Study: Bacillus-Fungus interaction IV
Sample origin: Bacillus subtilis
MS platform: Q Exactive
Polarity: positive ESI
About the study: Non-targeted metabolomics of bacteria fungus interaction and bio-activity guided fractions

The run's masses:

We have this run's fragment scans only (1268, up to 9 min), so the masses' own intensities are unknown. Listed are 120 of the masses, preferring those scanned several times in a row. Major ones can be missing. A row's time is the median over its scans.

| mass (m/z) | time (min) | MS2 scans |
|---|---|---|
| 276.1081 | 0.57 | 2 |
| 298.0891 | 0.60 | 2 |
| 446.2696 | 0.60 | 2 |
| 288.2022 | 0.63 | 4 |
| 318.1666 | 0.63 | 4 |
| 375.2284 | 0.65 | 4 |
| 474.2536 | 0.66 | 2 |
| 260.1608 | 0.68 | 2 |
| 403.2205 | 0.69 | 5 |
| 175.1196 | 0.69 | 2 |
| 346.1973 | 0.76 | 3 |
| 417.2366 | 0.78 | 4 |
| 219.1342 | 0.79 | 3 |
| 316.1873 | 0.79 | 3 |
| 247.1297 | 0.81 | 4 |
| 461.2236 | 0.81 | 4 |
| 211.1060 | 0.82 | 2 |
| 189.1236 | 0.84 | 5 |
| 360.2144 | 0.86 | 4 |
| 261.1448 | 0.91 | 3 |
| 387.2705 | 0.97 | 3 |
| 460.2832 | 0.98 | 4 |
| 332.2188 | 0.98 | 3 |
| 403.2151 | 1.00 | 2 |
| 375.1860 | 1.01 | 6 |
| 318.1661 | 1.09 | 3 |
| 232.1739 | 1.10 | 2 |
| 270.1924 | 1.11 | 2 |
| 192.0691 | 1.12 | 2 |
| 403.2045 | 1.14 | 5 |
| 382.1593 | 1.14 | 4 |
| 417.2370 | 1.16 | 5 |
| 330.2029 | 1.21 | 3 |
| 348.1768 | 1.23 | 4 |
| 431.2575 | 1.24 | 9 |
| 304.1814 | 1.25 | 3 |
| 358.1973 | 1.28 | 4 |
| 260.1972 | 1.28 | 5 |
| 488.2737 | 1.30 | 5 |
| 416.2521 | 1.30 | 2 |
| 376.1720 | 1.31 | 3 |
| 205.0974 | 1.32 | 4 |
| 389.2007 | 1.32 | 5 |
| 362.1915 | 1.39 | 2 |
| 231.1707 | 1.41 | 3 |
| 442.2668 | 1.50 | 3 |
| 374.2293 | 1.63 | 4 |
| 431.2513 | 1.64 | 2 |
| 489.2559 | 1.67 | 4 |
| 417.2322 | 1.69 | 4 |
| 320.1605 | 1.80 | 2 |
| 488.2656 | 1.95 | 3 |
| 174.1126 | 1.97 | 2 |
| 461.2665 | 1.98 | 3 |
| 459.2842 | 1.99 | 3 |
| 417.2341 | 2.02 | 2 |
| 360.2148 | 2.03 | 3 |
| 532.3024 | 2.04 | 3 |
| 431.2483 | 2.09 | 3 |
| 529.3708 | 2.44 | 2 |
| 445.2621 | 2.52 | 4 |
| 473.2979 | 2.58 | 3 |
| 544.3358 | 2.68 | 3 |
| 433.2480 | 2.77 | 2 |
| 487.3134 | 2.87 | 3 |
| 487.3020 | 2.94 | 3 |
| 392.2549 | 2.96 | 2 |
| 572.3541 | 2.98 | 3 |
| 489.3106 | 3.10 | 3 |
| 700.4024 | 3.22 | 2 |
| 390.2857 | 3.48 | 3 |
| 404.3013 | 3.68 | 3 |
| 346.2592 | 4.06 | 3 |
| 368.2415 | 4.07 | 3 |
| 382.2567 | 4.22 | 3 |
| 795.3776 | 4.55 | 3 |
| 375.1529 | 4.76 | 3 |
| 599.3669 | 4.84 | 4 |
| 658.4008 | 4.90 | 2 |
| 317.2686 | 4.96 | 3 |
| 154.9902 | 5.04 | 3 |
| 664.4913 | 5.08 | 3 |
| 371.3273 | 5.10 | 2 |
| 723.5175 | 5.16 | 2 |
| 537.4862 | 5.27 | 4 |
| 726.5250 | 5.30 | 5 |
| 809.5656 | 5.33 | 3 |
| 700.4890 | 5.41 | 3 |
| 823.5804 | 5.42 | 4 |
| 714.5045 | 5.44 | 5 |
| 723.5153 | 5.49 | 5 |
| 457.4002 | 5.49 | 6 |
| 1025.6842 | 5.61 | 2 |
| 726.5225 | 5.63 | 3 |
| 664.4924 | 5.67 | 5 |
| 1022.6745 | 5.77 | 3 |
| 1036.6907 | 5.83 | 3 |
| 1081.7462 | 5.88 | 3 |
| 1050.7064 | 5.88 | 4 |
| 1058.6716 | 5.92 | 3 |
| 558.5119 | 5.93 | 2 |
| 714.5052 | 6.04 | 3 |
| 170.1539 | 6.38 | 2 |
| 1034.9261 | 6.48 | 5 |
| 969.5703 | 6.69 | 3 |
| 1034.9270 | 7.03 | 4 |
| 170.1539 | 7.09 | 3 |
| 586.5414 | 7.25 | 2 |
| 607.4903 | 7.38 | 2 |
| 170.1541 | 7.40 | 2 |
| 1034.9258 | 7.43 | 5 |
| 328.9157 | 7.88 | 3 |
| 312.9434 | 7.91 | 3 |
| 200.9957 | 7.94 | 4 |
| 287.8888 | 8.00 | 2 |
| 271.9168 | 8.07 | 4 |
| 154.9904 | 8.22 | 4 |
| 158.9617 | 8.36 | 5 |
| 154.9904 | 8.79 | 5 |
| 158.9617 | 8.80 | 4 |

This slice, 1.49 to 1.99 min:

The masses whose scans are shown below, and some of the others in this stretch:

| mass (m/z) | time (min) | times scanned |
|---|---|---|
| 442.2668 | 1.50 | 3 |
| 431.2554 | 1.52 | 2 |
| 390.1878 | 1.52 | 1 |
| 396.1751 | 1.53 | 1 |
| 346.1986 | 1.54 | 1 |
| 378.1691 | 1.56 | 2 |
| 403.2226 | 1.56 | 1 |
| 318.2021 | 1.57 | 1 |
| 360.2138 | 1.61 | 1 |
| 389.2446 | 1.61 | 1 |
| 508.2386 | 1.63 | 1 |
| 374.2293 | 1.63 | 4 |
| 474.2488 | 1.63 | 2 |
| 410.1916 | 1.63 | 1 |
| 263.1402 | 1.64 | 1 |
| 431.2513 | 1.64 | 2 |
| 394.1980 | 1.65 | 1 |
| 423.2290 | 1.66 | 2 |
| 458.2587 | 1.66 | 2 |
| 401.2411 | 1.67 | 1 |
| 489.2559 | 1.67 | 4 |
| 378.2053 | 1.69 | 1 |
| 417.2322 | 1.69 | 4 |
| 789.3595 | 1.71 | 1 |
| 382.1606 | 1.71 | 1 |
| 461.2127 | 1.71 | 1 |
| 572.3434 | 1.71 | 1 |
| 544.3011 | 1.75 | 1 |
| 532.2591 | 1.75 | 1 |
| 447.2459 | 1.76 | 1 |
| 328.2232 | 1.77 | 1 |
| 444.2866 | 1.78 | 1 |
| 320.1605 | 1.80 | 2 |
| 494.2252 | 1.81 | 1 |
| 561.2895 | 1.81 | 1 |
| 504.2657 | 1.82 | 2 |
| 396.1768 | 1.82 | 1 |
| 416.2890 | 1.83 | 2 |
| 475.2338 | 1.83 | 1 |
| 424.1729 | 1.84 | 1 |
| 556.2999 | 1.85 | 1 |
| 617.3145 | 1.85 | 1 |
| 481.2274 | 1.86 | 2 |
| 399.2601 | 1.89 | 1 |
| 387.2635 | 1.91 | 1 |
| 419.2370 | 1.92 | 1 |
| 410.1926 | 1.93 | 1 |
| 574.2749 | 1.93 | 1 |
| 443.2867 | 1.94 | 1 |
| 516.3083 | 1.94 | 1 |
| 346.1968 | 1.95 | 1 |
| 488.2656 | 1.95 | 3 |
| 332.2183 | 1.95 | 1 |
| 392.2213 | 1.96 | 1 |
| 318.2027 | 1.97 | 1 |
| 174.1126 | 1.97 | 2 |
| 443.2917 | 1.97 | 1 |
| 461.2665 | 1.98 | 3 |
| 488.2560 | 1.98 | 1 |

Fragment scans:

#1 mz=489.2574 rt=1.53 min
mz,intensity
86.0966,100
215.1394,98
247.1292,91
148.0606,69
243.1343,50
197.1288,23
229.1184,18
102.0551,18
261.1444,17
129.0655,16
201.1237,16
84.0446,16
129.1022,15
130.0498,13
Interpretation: Ion C21H37N4O9+, likely [M+H]+ of C21H36N4O9; structure open. Estimated probability 0.97. Likely class: Polypeptides.
Assigned peaks: 84.0446 C4H6NO+; 86.0966 C5H12N+; 102.0551 C4H8NO2+; 129.0655 C5H9N2O2+; 129.1022 C6H13N2O+; 130.0498 C5H8NO3+; 148.0606 C5H10NO4+; 197.1288 C10H17N2O2+; 201.1237 C9H17N2O3+; 215.1394 C10H19N2O3+; 229.1184 C10H17N2O4+; 243.1343 C11H19N2O4+; 247.1292 C10H19N2O5+; 261.1444 C11H21N2O5+

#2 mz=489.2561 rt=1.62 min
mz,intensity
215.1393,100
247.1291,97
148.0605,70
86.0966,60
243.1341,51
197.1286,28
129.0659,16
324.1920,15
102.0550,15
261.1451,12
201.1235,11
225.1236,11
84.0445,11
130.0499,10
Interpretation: Ion C21H37N4O9+, likely [M+H]+ of C21H36N4O9; structure open. Estimated probability 0.98. Likely class: Polypeptides.
Assigned peaks: 84.0445 C4H6NO+; 86.0966 C5H12N+; 102.0550 C4H8NO2+; 129.0659 C5H9N2O2+; 130.0499 C5H8NO3+; 148.0605 C5H10NO4+; 197.1286 C10H17N2O2+; 201.1235 C9H17N2O3+; 215.1393 C10H19N2O3+; 225.1236 C11H17N2O3+; 243.1341 C11H19N2O4+; 247.1291 C10H19N2O5+; 261.1451 C11H21N2O5+; 324.1920 C16H26N3O4+

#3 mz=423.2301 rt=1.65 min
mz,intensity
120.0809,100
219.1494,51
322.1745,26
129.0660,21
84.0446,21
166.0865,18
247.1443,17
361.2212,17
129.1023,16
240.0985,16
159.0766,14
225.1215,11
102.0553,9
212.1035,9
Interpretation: Fragments with one fitting formula: 159.0766 C6H11N2O3+, 129.1023 C6H13N2O+, 129.0660 C5H9N2O2+, 120.0809 C8H10N+, 102.0553 C4H8NO2+, 84.0446 C4H6NO+. Often a marker: 120.0809 (phenylalanine immonium), 84.0446 (glutamate or glutamine fragment); isomers are possible. Tentative formulas, best first: C25H31N2O4+, score 0.10. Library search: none.

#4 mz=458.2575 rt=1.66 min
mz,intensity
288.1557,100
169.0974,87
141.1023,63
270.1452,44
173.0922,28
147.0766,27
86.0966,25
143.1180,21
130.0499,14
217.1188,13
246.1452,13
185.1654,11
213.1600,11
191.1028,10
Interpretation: Ion formula probably C23H40NO6S+. This spectrum alone may not be enough to confirm it. Much of the strong signal is not assigned to this ion.

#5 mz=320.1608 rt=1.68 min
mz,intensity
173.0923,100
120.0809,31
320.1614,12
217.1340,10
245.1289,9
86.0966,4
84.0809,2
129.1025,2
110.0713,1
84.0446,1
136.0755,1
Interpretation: Likely Phe-Pro-Gly, NC(Cc1ccccc1)C(=O)N1CCCC1C(=O)NCC(=O)O or a close isomer (C16H21N3O4, [M+H]+). Estimated probability 0.81. Likely class: Carboxylic acids and derivatives.
Assigned peaks: 120.0809 C8H10N+; 173.0923 C7H13N2O3+; 217.1340 C13H17N2O+; 245.1289 C14H17N2O2+ (loss of C2H5NO2); 320.1614 C16H22N3O4+ precursor

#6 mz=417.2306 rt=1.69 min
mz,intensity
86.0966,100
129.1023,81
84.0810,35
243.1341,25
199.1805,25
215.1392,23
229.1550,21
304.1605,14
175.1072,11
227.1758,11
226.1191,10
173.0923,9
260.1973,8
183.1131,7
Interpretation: Fragments with one fitting formula: 173.0923 C7H13N2O3+, 129.1023 C6H13N2O+, 86.0966 C5H12N+, 84.0810 C5H10N+. Often a marker: 86.0966 (leucine or isoleucine immonium), 84.0810 (lysine or pipecolate immonium); isomers are possible. No formula scored well. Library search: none.

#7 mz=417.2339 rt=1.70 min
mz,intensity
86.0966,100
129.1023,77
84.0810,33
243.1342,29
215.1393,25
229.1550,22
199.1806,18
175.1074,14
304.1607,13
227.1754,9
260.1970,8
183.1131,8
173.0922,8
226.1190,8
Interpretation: Ion C18H33N4O7+, likely [M+H]+ of C18H32N4O7; structure open. Estimated probability 0.76.
Assigned peaks: 84.0810 C5H10N+; 86.0966 C5H12N+; 129.1023 C6H13N2O+; 173.0922 C7H13N2O3+; 175.1074 C7H15N2O3+; 183.1131 C9H15N2O2+; 199.1806 C11H23N2O+; 215.1393 C10H19N2O3+; 226.1190 C10H16N3O3+; 227.1754 C12H23N2O2+; 229.1550 C11H21N2O3+; 243.1342 C11H19N2O4+; 260.1970 C12H26N3O3+

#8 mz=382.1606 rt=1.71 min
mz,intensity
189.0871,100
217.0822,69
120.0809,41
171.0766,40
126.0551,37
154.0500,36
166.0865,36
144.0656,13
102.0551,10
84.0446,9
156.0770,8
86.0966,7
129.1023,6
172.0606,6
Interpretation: Likely Ser-Glu-Phe, NC(CO)C(=O)NC(CCC(=O)O)C(=O)NC(Cc1ccccc1)C(=O)O or a close isomer (C17H23N3O7, [M+H]+). Estimated probability 0.75.
Assigned peaks: 84.0446 C4H6NO+; 86.0966 C5H12N+; 102.0551 C4H8NO2+; 120.0809 C8H10N+; 126.0551 C6H8NO2+; 129.1023 C6H13N2O+; 144.0656 C6H10NO3+; 154.0500 C7H8NO3+; 156.0770 C6H10N3O2+; 166.0865 C9H12NO2+; 171.0766 C7H11N2O3+; 172.0606 C7H10NO4+; 189.0871 C7H13N2O4+; 217.0822 C8H13N2O5+

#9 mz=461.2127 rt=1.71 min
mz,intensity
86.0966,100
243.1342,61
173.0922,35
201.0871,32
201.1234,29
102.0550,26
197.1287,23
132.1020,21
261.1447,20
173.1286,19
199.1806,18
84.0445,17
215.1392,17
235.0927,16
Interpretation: Tentative formulas, best first: C20H33N2O10+, score 0.50. Assuming C20H33N2O10+: peaks explained: 261.1447 C11H21N2O5+, 243.1342 C11H19N2O4+, 235.0927 C8H15N2O6+, 215.1392 C10H19N2O3+, 201.1234 C9H17N2O3+, 201.0871 C8H13N2O4+, 199.1806 C11H23N2O+, 197.1287 C10H17N2O2+, 173.1286 C8H17N2O2+, 173.0922 C7H13N2O3+, 132.1020 C6H14NO2+, 102.0550 C4H8NO2+, 86.0966 C5H12N+, 84.0445 C4H6NO+. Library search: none.

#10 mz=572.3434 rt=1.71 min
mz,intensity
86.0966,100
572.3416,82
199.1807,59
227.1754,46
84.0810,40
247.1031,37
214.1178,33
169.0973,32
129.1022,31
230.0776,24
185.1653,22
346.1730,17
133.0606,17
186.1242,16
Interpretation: Fragments with one fitting formula: 169.0973 C8H13N2O2+, 86.0966 C5H12N+, 84.0810 C5H10N+. Often a marker: 86.0966 (leucine or isoleucine immonium), 84.0810 (lysine or pipecolate immonium); isomers are possible. No formula scored well. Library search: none.

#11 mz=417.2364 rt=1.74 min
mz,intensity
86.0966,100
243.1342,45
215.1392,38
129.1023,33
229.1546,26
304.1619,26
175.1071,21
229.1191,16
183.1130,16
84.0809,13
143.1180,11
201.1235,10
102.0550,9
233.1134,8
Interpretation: Ion C18H33N4O7+, likely [M+H]+ of C18H32N4O7; structure open. Estimated probability 0.72.
Assigned peaks: 84.0809 C5H10N+; 86.0966 C5H12N+; 102.0550 C4H8NO2+; 129.1023 C6H13N2O+; 143.1180 C7H15N2O+; 175.1071 C7H15N2O3+; 183.1130 C9H15N2O2+; 201.1235 C9H17N2O3+; 215.1392 C10H19N2O3+; 229.1191 C10H17N2O4+; 229.1546 C11H21N2O3+; 233.1134 C9H17N2O5+; 243.1342 C11H19N2O4+

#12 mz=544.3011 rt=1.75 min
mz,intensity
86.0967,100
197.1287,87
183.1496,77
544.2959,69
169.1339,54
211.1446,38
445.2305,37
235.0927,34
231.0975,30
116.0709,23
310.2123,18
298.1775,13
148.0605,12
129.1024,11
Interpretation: Fragments with one fitting formula: 169.1339 C9H17N2O+, 129.1024 C6H13N2O+, 116.0709 C5H10NO2+, 86.0967 C5H12N+. Often a marker: 86.0967 (leucine or isoleucine immonium); isomers are possible. Tentative formulas, best first: C29H42N3O7+, score 0.13. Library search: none.

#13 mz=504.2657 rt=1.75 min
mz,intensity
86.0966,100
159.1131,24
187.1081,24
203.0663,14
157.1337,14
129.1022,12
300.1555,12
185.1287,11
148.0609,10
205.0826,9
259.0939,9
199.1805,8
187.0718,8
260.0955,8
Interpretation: Ion C21H38N5O9+, likely [M+H]+ of C21H37N5O9; structure open. A better scan would help confirm this. Estimated probability 0.85.
Assigned peaks: 86.0966 C5H12N+; 129.1022 C6H13N2O+; 157.1337 C8H17N2O+; 159.1131 C7H15N2O2+; 185.1287 C9H17N2O2+; 187.0718 C7H11N2O4+; 187.1081 C8H15N2O3+; 199.1805 C11H23N2O+; 203.0663 C7H11N2O5+; 205.0826 C7H13N2O5+; 259.0939 C10H15N2O6+; 300.1555 C13H22N3O5+

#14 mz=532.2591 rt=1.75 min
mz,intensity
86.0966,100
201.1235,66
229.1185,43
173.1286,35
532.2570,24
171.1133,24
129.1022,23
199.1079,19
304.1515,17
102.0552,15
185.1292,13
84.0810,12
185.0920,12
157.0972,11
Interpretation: Fragments with one fitting formula: 173.1286 C8H17N2O2+, 157.0972 C7H13N2O2+, 102.0552 C4H8NO2+, 86.0966 C5H12N+, 84.0810 C5H10N+. Often a marker: 86.0966 (leucine or isoleucine immonium); isomers are possible. No formula scored well. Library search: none.

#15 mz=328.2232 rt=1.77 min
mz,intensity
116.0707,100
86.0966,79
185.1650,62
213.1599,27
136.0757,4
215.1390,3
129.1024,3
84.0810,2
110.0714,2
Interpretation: Ion C16H30N3O4+, likely [M+H]+ of C16H29N3O4; structure open. Estimated probability 0.97.
Assigned peaks: 86.0966 C5H12N+; 116.0707 C5H10NO2+; 136.0757 C8H10NO+; 185.1650 C10H21N2O+; 213.1599 C11H21N2O2+
Structure candidates for C16H29N3O4 [M+H]+, most likely first: Ile-Val-Pro, CCC(C)C(N)C(=O)NC(C(=O)N1CCCC1C(=O)O)C(C)C (10%); Val-Ile-Pro, CCC(C)C(NC(=O)C(N)C(C)C)C(=O)N1CCCC1C(=O)O (8%); Leu-Val-Pro, CC(C)CC(N)C(=O)NC(C(=O)N1CCCC1C(=O)O)C(C)C (6%); Val-Leu-Pro, CC(C)CC(NC(=O)C(N)C(C)C)C(=O)N1CCCC1C(=O)O (4%); other (72%)

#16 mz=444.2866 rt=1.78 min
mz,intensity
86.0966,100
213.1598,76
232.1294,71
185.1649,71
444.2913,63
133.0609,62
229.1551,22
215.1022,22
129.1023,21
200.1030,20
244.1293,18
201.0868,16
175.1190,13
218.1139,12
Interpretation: Fragments with one fitting formula: 129.1023 C6H13N2O+, 86.0966 C5H12N+. Often a marker: 86.0966 (leucine or isoleucine immonium); isomers are possible. Tentative formulas, best first: C25H38N3O4+, score 0.38. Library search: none.

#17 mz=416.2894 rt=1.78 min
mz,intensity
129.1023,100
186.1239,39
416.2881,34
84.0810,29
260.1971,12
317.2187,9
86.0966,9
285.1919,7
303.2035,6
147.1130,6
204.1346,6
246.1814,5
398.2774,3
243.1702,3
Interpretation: Fragments with one fitting formula: 147.1130 C6H15N2O2+, 129.1023 C6H13N2O+, 86.0966 C5H12N+, 84.0810 C5H10N+. Often a marker: 84.0810 (lysine or pipecolate immonium); isomers are possible. Tentative formulas, best first: C24H38N3O3+, score 0.21. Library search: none.

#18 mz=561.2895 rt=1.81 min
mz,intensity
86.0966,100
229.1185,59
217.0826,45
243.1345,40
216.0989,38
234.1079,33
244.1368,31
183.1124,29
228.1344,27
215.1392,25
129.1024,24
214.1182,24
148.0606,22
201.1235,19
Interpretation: Ion C23H41N6O10+, likely [M+H]+ of C23H40N6O10; structure open. A better scan would help confirm this. Estimated probability 0.72.
Assigned peaks: 86.0966 C5H12N+; 129.1024 C6H13N2O+; 148.0606 C5H10NO4+; 183.1124 C9H15N2O2+; 201.1235 C9H17N2O3+; 214.1182 C9H16N3O3+; 215.1392 C10H19N2O3+; 216.0989 C8H14N3O4+; 228.1344 C10H18N3O3+; 229.1185 C10H17N2O4+; 234.1079 C8H16N3O5+

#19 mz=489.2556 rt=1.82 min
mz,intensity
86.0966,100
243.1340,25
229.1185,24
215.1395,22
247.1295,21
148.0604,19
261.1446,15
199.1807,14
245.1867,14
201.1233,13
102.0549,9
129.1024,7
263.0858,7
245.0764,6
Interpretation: Ion C21H37N4O9+, likely [M+H]+ of C21H36N4O9; structure open. Estimated probability 0.97.
Assigned peaks: 86.0966 C5H12N+; 102.0549 C4H8NO2+; 129.1024 C6H13N2O+; 148.0604 C5H10NO4+; 199.1807 C11H23N2O+; 201.1233 C9H17N2O3+; 215.1395 C10H19N2O3+; 229.1185 C10H17N2O4+; 243.1340 C11H19N2O4+; 245.0764 C9H13N2O6+; 245.1867 C12H25N2O3+; 247.1295 C10H19N2O5+; 261.1446 C11H21N2O5+

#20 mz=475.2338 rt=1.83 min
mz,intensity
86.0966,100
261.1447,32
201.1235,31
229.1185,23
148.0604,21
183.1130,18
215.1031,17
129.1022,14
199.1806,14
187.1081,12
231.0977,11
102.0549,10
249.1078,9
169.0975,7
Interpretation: Fragments with one fitting formula: 169.0975 C8H13N2O2+, 102.0549 C4H8NO2+, 86.0966 C5H12N+. Often a marker: 86.0966 (leucine or isoleucine immonium); isomers are possible. No formula scored well. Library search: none.

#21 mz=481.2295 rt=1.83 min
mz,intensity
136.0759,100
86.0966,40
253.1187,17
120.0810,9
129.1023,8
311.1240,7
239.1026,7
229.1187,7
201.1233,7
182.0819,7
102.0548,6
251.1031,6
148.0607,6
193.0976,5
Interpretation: Ion C22H33N4O8+, likely [M+H]+ of C22H32N4O8; structure open. Estimated probability 0.99. Likely class: Polypeptides.
Assigned peaks: 86.0966 C5H12N+; 102.0548 C4H8NO2+; 120.0810 C8H10N+; 129.1023 C6H13N2O+; 136.0759 C8H10NO+; 148.0607 C5H10NO4+; 182.0819 C9H12NO3+; 193.0976 C10H13N2O2+; 201.1233 C9H17N2O3+; 229.1187 C10H17N2O4+; 239.1026 C11H15N2O4+; 251.1031 C12H15N2O4+; 253.1187 C12H17N2O4+; 311.1240 C14H19N2O6+

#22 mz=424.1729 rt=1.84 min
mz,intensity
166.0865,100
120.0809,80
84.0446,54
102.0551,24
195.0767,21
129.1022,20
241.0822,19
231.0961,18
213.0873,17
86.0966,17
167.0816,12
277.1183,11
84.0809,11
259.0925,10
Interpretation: [M+H]+ of C19H25N3O8; a weak lead is Glu-Glu-Phe, NC(CCC(=O)O)C(=O)NC(CCC(=O)O)C(=O)NC(Cc1ccccc1)C(=O)O or something close to it. Estimated probability 0.67.
Assigned peaks: 84.0446 C4H6NO+; 84.0809 C5H10N+; 86.0966 C5H12N+; 102.0551 C4H8NO2+; 120.0809 C8H10N+; 129.1022 C6H13N2O+; 166.0865 C9H12NO2+; 167.0816 C8H11N2O2+; 195.0767 C9H11N2O3+; 213.0873 C9H13N2O4+; 241.0822 C10H13N2O5+; 259.0925 C10H15N2O6+; 277.1183 C14H17N2O4+

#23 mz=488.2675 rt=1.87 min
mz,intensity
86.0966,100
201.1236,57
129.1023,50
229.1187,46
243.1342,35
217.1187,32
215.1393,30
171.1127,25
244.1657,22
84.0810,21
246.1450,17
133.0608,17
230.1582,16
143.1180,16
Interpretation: Fragments with one fitting formula: 143.1180 C7H15N2O+, 129.1023 C6H13N2O+, 86.0966 C5H12N+, 84.0810 C5H10N+. Often a marker: 86.0966 (leucine or isoleucine immonium), 84.0810 (lysine or pipecolate immonium); isomers are possible. No formula scored well. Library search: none.

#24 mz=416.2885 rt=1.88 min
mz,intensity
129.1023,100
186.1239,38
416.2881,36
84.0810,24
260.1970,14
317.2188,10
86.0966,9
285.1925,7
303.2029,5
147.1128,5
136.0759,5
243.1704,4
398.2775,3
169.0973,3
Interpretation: Fragments with one fitting formula: 147.1128 C6H15N2O2+, 136.0759 C8H10NO+, 129.1023 C6H13N2O+, 86.0966 C5H12N+, 84.0810 C5H10N+. Often a marker: 84.0810 (lysine or pipecolate immonium); isomers are possible. Tentative formulas, best first: C19H38N5O5+, score 0.37. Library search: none.

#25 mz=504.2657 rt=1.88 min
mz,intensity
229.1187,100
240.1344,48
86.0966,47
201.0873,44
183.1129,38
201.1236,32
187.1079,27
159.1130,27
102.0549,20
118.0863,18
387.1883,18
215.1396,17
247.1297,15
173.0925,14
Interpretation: Ion C21H38N5O9+, likely [M+H]+ of C21H37N5O9; structure open. Estimated probability 0.95.
Assigned peaks: 86.0966 C5H12N+; 102.0549 C4H8NO2+; 118.0863 C5H12NO2+; 159.1130 C7H15N2O2+; 173.0925 C7H13N2O3+; 183.1129 C9H15N2O2+; 187.1079 C8H15N2O3+; 201.0873 C8H13N2O4+; 201.1236 C9H17N2O3+; 215.1396 C10H19N2O3+; 229.1187 C10H17N2O4+; 240.1344 C11H18N3O3+; 247.1297 C10H19N2O5+; 387.1883 C16H27N4O7+

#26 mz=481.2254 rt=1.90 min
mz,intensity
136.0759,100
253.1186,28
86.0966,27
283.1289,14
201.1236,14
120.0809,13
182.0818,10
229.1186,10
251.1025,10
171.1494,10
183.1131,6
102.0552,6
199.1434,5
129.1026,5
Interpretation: Fragments with one fitting formula: 171.1494 C9H19N2O+, 136.0759 C8H10NO+, 120.0809 C8H10N+, 102.0552 C4H8NO2+, 86.0966 C5H12N+. Often a marker: 136.0759 (tyrosine immonium), 86.0966 (leucine or isoleucine immonium); isomers are possible. No formula scored well. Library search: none.

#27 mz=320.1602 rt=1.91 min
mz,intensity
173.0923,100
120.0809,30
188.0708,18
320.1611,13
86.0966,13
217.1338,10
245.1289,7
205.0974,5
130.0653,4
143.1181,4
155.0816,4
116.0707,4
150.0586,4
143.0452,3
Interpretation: Ion formula probably C16H22N3O4+. Estimated probability 0.59.
Assigned peaks: 86.0966 C5H12N+; 120.0809 C8H10N+; 130.0653 C9H8N+; 143.1181 C7H15N2O+; 173.0923 C7H13N2O3+; 188.0708 C11H10NO2+; 205.0974 C11H13N2O2+; 217.1338 C13H17N2O+; 245.1289 C14H17N2O2+ (loss of C2H5NO2); 320.1611 C16H22N3O4+ precursor
Structure candidates for C16H21N3O4 [M+H]+, most likely first: Pro-Gly-Phe, O=C(CNC(=O)C1CCCN1)NC(Cc1ccccc1)C(=O)O (14%); other (86%)

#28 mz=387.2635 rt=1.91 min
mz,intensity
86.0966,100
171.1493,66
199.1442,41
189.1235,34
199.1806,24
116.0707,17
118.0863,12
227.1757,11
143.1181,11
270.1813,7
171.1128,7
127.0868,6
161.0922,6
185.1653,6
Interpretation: Fragments with one fitting formula: 161.0922 C6H13N2O3+, 143.1181 C7H15N2O+, 127.0868 C6H11N2O+, 118.0863 C5H12NO2+, 116.0707 C5H10NO2+, 86.0966 C5H12N+. Often a marker: 86.0966 (leucine or isoleucine immonium); isomers are possible. Tentative formulas, best first: C23H35N2O3+, score 0.43. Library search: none.

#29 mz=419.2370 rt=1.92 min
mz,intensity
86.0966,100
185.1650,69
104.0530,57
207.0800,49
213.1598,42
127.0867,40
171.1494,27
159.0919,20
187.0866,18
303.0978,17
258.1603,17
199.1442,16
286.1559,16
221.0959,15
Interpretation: Tentative formulas, best first: C23H35N2O3S+, score 0.53. Top candidate: [M+H]+ of C23H34N2O3S. Assuming C23H35N2O3S+: peaks explained: 213.1598 C11H21N2O2+, 199.1442 C10H19N2O2+, 187.0866 C11H11N2O+, 185.1650 C10H21N2O+, 171.1494 C9H19N2O+, 159.0919 C10H11N2+, 127.0867 C6H11N2O+, 104.0530 C4H10NS+, 86.0966 C5H12N+. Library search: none.

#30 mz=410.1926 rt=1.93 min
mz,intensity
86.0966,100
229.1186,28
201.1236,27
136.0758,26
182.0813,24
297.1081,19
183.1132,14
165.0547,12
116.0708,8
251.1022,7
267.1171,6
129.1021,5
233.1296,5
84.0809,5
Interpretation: [M+H]+ of C19H27N3O7; a weak lead is Ile-Asp-Tyr, CCC(C)C(N)C(=O)NC(CC(=O)O)C(=O)NC(Cc1ccc(O)cc1)C(=O)O or something close to it. Estimated probability 0.52.
Assigned peaks: 84.0809 C5H10N+; 86.0966 C5H12N+; 116.0708 C5H10NO2+; 129.1021 C6H13N2O+; 136.0758 C8H10NO+; 165.0547 C9H9O3+; 182.0813 C9H12NO3+; 183.1132 C9H15N2O2+; 201.1236 C9H17N2O3+; 229.1186 C10H17N2O4+; 233.1296 C13H17N2O2+; 251.1022 C12H15N2O4+; 297.1081 C13H17N2O6+
Structure candidates for C19H27N3O7 [M+H]+, most likely first: Ile-Asp-Tyr, CCC(C)C(N)C(=O)NC(CC(=O)O)C(=O)NC(Cc1ccc(O)cc1)C(=O)O (37%); Leu-Asp-Tyr, CC(C)CC(N)C(=O)NC(CC(=O)O)C(=O)NC(Cc1ccc(O)cc1)C(=O)O (8%); other (55%)

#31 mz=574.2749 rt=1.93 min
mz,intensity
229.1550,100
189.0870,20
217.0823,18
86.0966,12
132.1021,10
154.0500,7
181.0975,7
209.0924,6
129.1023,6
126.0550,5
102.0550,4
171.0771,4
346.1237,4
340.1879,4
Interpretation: Fragments with one fitting formula: 154.0500 C7H8NO3+, 132.1021 C6H14NO2+, 129.1023 C6H13N2O+, 86.0966 C5H12N+. No formula scored well. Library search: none.

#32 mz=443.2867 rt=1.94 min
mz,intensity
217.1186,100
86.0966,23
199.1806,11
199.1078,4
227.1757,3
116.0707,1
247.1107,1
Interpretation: Ion C21H39N4O6+, likely [M+H]+ of C21H38N4O6; structure open. Estimated probability 0.81. Likely class: Polypeptides.
Assigned peaks: 86.0966 C5H12N+; 199.1806 C11H23N2O+; 217.1186 C9H17N2O4+

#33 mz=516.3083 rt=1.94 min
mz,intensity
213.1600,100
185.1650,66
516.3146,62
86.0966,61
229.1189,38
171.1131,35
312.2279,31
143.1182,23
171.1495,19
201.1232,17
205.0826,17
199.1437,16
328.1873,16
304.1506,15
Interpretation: Fragments with one fitting formula: 171.1495 C9H19N2O+, 171.1131 C8H15N2O2+, 143.1182 C7H15N2O+, 86.0966 C5H12N+. Often a marker: 86.0966 (leucine or isoleucine immonium); isomers are possible. No formula scored well. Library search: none.

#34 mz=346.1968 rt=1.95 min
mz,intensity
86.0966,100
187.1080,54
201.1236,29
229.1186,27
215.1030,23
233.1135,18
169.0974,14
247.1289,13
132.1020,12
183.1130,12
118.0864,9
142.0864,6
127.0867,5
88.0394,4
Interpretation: Ion C15H28N3O6+, likely [M+H]+ of C15H27N3O6; structure open. Estimated probability 0.99.
Assigned peaks: 86.0966 C5H12N+; 88.0394 C3H6NO2+; 118.0864 C5H12NO2+; 127.0867 C6H11N2O+; 132.1020 C6H14NO2+; 142.0864 C7H12NO2+; 169.0974 C8H13N2O2+; 183.1130 C9H15N2O2+; 187.1080 C8H15N2O3+; 201.1236 C9H17N2O3+; 215.1030 C9H15N2O4+; 229.1186 C10H17N2O4+; 233.1135 C9H17N2O5+; 247.1289 C10H19N2O5+ (loss of C5H9NO)
Structure candidates for C15H27N3O6 [M+H]+, most likely first: Val-Asp-Ile, CCC(C)C(NC(=O)C(CC(=O)O)NC(=O)C(N)C(C)C)C(=O)O (6%); Asp-Val-Ile, CCC(C)C(NC(=O)C(NC(=O)C(N)CC(=O)O)C(C)C)C(=O)O (4%); Leu-Asp-Val, CC(C)CC(N)C(=O)NC(CC(=O)O)C(=O)NC(C(=O)O)C(C)C (4%); Val-Asp-Leu, CC(C)CC(NC(=O)C(CC(=O)O)NC(=O)C(N)C(C)C)C(=O)O (3%); Asp-Val-Leu, CC(C)CC(NC(=O)C(NC(=O)C(N)CC(=O)O)C(C)C)C(=O)O (3%); other (80%)

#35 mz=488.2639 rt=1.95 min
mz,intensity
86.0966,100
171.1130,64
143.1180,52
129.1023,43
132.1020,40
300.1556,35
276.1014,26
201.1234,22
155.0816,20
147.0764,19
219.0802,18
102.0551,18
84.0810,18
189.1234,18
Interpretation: Fragments with one fitting formula: 171.1130 C8H15N2O2+, 155.0816 C7H11N2O2+, 147.0764 C5H11N2O3+, 143.1180 C7H15N2O+, 132.1020 C6H14NO2+, 129.1023 C6H13N2O+, 102.0551 C4H8NO2+, 86.0966 C5H12N+, 84.0810 C5H10N+. Often a marker: 86.0966 (leucine or isoleucine immonium), 84.0810 (lysine or pipecolate immonium); isomers are possible. No formula scored well. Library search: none.

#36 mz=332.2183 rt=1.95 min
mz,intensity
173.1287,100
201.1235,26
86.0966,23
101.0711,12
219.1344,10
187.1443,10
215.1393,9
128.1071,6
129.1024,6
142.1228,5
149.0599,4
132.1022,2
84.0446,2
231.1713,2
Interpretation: Ion C15H30N3O5+, likely [M+H]+ of C15H29N3O5; structure open. Estimated probability 0.95.
Assigned peaks: 86.0966 C5H12N+; 101.0711 C4H9N2O+; 128.1071 C7H14NO+; 129.1024 C6H13N2O+; 142.1228 C8H16NO+; 149.0599 C9H9O2+; 173.1287 C8H17N2O2+; 187.1443 C9H19N2O2+; 201.1235 C9H17N2O3+; 215.1393 C10H19N2O3+; 219.1344 C9H19N2O4+
Structure candidates for C15H29N3O5 [M+H]+, most likely first: Thr-Val-Leu, CC(C)CC(NC(=O)C(NC(=O)C(N)C(C)O)C(C)C)C(=O)O (21%); Thr-Val-Ile, CCC(C)C(NC(=O)C(NC(=O)C(N)C(C)O)C(C)C)C(=O)O (9%); other (70%)

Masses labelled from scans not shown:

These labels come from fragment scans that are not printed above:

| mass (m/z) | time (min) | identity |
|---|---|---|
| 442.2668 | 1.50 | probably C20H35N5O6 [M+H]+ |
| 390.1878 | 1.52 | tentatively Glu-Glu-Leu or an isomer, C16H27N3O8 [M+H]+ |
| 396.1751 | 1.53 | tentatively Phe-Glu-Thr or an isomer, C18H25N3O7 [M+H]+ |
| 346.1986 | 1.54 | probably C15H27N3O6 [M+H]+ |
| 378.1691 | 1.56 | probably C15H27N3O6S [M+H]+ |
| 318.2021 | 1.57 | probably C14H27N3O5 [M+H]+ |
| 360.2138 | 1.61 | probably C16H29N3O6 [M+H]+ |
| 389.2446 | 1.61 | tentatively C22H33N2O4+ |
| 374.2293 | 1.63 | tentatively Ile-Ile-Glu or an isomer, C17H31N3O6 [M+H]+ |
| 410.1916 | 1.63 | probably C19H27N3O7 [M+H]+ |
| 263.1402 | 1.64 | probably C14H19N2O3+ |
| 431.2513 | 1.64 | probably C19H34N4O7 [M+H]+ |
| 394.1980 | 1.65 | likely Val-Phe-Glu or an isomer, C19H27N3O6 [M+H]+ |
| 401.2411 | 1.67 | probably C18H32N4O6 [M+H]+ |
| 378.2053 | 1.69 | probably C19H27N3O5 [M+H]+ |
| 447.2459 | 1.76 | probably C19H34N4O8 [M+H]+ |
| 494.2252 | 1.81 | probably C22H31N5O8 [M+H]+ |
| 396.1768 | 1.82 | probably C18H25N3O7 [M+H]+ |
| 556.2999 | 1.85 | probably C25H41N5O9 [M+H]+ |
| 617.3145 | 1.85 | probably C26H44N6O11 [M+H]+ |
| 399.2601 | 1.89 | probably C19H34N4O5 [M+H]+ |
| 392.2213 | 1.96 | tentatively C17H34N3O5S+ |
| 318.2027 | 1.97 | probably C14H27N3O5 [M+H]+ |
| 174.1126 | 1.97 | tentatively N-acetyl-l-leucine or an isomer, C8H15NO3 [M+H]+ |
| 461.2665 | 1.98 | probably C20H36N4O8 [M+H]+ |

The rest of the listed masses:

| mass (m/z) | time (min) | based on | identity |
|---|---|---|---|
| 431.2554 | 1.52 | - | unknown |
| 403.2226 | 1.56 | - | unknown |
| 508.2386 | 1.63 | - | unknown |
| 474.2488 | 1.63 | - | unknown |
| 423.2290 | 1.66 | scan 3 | unknown |
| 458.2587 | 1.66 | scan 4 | tentatively C23H40NO6S+ (the spectrum may be mixed) |
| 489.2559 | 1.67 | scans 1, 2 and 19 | probably C21H36N4O9 [M+H]+ |
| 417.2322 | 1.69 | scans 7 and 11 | probably C18H32N4O7 [M+H]+ |
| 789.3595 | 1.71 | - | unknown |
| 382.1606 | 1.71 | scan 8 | likely Ser-Glu-Phe or an isomer, C17H23N3O7 [M+H]+ |
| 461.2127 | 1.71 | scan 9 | unknown |
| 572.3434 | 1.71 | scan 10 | unknown |
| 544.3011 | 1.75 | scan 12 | unknown |
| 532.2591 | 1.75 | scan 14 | unknown |
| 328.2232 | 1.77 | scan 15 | probably C16H29N3O4 [M+H]+ |
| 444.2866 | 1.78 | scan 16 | unknown |
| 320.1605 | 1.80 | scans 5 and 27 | likely Phe-Pro-Gly or an isomer, C16H21N3O4 [M+H]+ |
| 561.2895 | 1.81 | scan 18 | probably C23H40N6O10 [M+H]+ |
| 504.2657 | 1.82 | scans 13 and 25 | probably C21H37N5O9 [M+H]+ |
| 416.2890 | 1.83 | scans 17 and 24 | unknown |
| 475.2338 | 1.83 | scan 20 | unknown |
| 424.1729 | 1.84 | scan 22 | tentatively Glu-Glu-Phe or an isomer, C19H25N3O8 [M+H]+ |
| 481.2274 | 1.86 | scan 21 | probably C22H32N4O8 [M+H]+ |
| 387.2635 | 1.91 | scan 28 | unknown |
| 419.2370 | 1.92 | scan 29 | unknown |
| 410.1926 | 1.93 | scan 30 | tentatively Ile-Asp-Tyr or an isomer, C19H27N3O7 [M+H]+ |
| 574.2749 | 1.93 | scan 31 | unknown |
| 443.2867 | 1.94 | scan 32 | probably C21H38N4O6 [M+H]+ |
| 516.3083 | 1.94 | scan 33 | unknown |
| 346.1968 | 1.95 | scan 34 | probably C15H27N3O6 [M+H]+ |
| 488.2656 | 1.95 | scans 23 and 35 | unknown |
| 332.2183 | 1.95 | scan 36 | probably C15H29N3O5 [M+H]+ |
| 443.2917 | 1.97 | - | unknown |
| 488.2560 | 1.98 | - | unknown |